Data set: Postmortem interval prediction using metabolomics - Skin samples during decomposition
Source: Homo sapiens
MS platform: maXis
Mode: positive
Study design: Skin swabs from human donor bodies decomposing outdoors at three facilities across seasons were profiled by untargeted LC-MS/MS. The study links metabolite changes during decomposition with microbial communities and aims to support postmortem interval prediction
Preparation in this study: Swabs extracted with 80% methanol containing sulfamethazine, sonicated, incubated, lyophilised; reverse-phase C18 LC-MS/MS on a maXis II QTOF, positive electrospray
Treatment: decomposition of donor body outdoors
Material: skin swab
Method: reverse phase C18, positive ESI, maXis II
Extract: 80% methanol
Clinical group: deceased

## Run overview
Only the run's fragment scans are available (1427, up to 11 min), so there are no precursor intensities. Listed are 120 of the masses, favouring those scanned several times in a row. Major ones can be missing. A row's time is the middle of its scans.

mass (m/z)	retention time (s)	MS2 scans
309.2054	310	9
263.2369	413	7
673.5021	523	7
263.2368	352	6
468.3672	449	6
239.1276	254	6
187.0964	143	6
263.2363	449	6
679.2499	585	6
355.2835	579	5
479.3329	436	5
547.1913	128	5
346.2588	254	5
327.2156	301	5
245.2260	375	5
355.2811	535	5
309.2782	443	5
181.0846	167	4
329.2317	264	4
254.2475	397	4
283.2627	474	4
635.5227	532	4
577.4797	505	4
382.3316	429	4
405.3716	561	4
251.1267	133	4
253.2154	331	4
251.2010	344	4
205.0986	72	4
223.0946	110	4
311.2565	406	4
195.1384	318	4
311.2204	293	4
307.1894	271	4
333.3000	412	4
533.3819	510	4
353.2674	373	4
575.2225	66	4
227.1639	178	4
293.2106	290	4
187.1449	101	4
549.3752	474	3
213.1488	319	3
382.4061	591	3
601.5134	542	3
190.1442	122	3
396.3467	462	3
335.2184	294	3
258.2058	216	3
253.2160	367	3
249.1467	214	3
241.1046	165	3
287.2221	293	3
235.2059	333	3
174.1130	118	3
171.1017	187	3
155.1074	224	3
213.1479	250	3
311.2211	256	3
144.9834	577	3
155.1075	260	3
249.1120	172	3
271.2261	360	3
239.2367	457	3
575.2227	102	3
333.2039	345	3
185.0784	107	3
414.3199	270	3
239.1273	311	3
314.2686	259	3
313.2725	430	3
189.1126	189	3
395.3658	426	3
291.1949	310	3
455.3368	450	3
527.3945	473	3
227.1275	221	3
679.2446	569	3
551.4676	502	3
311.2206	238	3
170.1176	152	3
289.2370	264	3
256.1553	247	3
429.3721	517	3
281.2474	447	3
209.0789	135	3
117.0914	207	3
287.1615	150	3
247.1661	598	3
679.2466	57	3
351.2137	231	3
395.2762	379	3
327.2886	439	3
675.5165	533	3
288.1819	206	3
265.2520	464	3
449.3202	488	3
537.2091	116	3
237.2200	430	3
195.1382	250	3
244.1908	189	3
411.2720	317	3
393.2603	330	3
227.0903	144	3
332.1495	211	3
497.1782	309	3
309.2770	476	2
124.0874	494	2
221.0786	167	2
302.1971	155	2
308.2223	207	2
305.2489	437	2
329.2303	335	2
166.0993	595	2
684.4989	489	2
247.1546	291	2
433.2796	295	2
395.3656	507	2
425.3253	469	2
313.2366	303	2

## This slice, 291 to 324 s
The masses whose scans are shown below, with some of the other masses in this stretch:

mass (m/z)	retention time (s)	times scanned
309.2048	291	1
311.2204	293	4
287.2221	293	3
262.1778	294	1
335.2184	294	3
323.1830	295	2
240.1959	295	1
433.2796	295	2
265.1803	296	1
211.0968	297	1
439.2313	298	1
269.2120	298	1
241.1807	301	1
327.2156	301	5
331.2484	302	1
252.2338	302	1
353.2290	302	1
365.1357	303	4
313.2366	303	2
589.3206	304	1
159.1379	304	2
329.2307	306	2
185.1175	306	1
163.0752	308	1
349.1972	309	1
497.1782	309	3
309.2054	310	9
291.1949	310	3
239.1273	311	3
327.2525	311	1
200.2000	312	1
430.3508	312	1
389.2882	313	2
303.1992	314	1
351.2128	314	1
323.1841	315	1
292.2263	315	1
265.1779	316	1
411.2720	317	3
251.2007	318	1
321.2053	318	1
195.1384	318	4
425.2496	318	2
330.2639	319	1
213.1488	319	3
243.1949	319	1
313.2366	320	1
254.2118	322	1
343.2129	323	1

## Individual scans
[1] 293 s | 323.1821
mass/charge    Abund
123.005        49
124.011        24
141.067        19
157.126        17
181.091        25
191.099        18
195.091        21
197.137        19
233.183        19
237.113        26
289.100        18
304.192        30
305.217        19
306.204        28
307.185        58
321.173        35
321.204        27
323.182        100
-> Tentative composition C18H27O5+. A better scan would help confirm this. Much of the strong signal is not assigned to this ion.

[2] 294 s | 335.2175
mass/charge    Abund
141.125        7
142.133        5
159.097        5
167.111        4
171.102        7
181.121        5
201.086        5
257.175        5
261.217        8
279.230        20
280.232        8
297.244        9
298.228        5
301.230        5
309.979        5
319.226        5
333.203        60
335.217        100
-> Tentative composition C18H32NaO4+. A better scan would help confirm this.

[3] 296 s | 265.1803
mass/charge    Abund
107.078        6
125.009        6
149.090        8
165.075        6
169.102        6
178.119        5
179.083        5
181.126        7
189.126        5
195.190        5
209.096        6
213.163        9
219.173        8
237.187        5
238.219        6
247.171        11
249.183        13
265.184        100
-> Losses from the precursor: H2O to 247.171, CO to 237.187. Tentative formulas, best first: C16H25O3+ 0.80. Under C16H25O3+: assigned product ions: 247.171 C16H23O2+, 237.187 C15H25O2+, 219.173 C15H23O+, 189.126 C13H17O+, 169.102 C13H13+.

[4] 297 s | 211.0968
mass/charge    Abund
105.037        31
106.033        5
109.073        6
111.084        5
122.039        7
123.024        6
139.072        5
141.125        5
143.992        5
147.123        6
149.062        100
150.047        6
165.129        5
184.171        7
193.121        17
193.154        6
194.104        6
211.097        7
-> Composition C11H15O4+; not identified further. A better scan would help confirm this. Much of the strong signal is not assigned to this ion.

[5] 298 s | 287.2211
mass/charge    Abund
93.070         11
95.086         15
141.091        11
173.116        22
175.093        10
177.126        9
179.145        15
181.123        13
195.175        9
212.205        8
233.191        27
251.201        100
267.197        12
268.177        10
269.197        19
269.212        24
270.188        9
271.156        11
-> Tentative composition C16H31O4+.
Annotated peaks: 93.070 C7H9+ | 95.086 C7H11+ | 141.091 C8H13O2+ | 173.116 C9H17O3+ | 195.175 C13H23O+ | 233.191 C16H25O+ | 251.201 C16H27O2+ | 269.212 C16H29O3+

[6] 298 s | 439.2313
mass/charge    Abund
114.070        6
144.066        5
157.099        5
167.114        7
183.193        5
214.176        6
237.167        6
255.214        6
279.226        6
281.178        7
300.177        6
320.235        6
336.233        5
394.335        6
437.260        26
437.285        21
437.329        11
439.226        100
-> Tentative composition C21H36NaO8+. Another ion of the same compound would help confirm this.

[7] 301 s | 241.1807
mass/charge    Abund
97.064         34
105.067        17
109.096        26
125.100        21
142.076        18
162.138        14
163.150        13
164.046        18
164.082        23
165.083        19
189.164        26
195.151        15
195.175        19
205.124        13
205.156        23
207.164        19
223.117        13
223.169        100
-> Losses from the precursor: CH2O2 to 195.175. Tentative formulas, best first: C14H25O3+ 0.68. Under C14H25O3+: assigned ions: 223.169 C14H23O2+, 195.175 C13H23O+, 163.150 C12H19+, 97.064 C6H9O+.

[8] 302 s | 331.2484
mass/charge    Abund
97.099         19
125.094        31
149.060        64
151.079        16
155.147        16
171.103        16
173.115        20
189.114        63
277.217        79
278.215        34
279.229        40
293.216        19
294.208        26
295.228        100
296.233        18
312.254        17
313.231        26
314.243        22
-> Tentative composition C18H35O5+. Another ion of the same compound would help confirm this.
Annotated peaks: 149.060 C9H9O2+ | 171.103 C9H15O3+ | 189.114 C9H17O4+ | 277.217 C18H29O2+ | 295.228 C18H31O3+

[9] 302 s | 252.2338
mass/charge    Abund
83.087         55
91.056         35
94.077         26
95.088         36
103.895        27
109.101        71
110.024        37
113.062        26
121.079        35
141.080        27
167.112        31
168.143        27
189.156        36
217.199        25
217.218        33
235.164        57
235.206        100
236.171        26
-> Tentative composition C16H30NO+. A better scan would help confirm this.

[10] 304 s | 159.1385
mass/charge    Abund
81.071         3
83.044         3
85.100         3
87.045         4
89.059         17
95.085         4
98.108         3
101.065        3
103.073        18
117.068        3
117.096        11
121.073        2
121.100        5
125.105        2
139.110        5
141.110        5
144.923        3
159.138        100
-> Composition C9H19O2+; not identified further. A better scan would help confirm this.

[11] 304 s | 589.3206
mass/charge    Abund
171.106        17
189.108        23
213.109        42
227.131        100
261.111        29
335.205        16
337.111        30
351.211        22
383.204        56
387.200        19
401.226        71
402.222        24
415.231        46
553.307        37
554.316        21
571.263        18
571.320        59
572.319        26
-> Composition C29H49O12+; not identified further. A better scan would help confirm this. Much of the strong signal is not assigned to this ion.

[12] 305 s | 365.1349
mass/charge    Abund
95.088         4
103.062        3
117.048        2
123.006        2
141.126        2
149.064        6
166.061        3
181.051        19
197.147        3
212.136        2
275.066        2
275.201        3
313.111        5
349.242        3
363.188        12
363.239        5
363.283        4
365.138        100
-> Composition C20H22NaO5+; not identified further. Another ion of the same compound would help confirm this.

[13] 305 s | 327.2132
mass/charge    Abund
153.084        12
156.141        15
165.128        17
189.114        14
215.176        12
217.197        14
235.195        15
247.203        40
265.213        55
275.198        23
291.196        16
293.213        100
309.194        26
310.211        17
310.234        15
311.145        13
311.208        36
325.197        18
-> Tentative composition C18H31O5+. A better scan would help confirm this.

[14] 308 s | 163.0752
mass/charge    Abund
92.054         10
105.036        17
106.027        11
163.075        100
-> Tentative composition C10H11O2+. A better scan would help confirm this.

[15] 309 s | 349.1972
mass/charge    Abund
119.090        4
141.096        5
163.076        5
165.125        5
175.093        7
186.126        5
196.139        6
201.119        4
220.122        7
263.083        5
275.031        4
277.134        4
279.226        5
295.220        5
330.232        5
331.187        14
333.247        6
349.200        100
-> Tentative composition C20H29O5+. A better scan would help confirm this.

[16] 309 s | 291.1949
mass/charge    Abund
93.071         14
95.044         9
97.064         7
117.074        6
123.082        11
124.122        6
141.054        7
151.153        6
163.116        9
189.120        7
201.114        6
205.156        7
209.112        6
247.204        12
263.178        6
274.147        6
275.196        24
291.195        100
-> Tentative composition C18H27O3+. A better scan would help confirm this.

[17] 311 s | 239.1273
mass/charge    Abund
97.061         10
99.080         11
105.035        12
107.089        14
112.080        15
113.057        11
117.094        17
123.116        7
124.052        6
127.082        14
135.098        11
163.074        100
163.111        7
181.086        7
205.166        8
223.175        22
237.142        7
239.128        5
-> Composition C13H19O4+; not identified further. A better scan would help confirm this. Much of the strong signal is not assigned to this ion.

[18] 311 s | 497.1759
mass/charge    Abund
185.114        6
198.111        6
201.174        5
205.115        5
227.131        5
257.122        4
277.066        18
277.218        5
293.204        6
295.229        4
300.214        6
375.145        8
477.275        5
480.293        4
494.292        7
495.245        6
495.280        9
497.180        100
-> Tentative composition C25H30NaO9+. A better scan would help confirm this.

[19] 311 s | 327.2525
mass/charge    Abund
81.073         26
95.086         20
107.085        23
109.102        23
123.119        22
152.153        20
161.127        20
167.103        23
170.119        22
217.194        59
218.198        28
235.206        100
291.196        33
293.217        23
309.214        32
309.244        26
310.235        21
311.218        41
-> Likely the lipid MG 16:2 (C19H34O4, [M+H]+). Much of the strong signal is not assigned to this ion.

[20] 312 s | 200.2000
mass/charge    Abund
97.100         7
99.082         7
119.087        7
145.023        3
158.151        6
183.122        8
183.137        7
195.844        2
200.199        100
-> Tentative composition C12H26NO+. A better scan would help confirm this.

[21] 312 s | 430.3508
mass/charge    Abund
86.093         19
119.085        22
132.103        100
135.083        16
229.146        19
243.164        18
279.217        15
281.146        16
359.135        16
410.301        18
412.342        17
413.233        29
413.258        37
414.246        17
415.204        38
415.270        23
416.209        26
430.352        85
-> Tentative composition C24H48NO5+. Much of the strong signal is not assigned to this ion.

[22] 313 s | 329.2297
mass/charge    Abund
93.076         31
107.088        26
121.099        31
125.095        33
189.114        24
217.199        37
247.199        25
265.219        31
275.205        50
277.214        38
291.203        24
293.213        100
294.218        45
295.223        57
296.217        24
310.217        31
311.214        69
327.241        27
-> Tentative composition C18H33O5+. A better scan would help confirm this. Much of the strong signal is not assigned to this ion.

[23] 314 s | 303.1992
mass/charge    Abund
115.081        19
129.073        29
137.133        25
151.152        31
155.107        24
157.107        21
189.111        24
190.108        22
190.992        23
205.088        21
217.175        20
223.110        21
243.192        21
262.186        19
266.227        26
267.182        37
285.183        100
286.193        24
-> By mass alone: 137.133 C10H17+.

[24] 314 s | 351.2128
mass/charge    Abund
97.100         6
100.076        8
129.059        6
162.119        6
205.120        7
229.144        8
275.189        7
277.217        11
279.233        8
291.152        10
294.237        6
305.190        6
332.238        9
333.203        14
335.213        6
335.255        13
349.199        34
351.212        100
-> Losses from the precursor: H2O to 333.203. By mass alone: 97.100 C7H13+.

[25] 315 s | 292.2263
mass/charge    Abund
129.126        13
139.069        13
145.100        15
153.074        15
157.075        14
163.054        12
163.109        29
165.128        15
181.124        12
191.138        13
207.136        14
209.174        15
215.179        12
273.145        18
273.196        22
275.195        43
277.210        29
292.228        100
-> Tentative composition C18H30NO2+.

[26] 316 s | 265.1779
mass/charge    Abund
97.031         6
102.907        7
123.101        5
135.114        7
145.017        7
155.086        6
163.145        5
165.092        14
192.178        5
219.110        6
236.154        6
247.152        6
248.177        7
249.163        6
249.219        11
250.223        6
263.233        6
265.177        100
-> Tentative composition C14H26NaO3+. Another ion of the same compound would help confirm this.

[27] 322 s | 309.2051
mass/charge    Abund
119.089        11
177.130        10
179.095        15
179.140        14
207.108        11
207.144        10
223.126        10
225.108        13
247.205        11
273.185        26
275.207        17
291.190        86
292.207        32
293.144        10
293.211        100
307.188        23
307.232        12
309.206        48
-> Tentative composition C18H29O4+.

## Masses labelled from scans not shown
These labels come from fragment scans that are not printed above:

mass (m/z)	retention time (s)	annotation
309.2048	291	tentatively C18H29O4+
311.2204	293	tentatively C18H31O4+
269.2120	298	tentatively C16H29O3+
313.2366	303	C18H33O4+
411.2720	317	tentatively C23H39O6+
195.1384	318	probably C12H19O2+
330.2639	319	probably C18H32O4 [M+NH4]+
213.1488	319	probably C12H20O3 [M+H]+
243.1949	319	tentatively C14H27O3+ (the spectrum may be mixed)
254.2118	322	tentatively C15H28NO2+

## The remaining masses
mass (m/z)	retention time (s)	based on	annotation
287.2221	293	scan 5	tentatively C16H31O4+
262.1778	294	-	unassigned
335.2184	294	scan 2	tentatively C18H32NaO4+
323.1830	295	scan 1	tentatively C18H27O5+ (the spectrum may be mixed)
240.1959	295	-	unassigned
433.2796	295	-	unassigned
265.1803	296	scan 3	unassigned
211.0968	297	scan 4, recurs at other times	probably C11H15O4+ (the spectrum may be mixed) (perhaps background, or a peak's tail)
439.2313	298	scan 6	tentatively C21H36NaO8+
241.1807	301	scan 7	unassigned
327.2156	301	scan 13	tentatively C18H31O5+
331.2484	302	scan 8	tentatively C18H35O5+
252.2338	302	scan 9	tentatively C16H30NO+
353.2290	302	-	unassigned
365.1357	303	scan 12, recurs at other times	probably C20H22NaO5+ (perhaps background, or a peak's tail)
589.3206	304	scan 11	probably C29H49O12+ (the spectrum may be mixed)
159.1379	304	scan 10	probably C9H19O2+
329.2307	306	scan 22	tentatively C18H33O5+ (the spectrum may be mixed)
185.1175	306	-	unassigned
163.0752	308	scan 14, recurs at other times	tentatively C10H11O2+ (perhaps background, or a peak's tail)
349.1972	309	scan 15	tentatively C20H29O5+
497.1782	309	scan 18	tentatively C25H30NaO9+
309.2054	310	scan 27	tentatively C18H29O4+
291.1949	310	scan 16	tentatively C18H27O3+
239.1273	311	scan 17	probably C13H19O4+ (the spectrum may be mixed)
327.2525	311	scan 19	likely MG 16:2, C19H34O4 [M+H]+ (the spectrum may be mixed)
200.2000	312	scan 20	tentatively C12H26NO+
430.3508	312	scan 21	tentatively C24H48NO5+ (the spectrum may be mixed)
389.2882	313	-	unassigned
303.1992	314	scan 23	unassigned
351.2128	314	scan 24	unassigned
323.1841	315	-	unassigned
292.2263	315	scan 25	tentatively C18H30NO2+
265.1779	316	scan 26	tentatively C14H26NaO3+
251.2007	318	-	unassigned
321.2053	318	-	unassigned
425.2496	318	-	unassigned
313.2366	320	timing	probably [M+H]+ of the molecule that gives 330.2639 (C18H32O4)
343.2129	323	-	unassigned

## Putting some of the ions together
- At 319 s, 2 masses probably come from one molecule, C18H32O4: 330.2639 [M+NH4]+ and 313.2366 [M+H]+.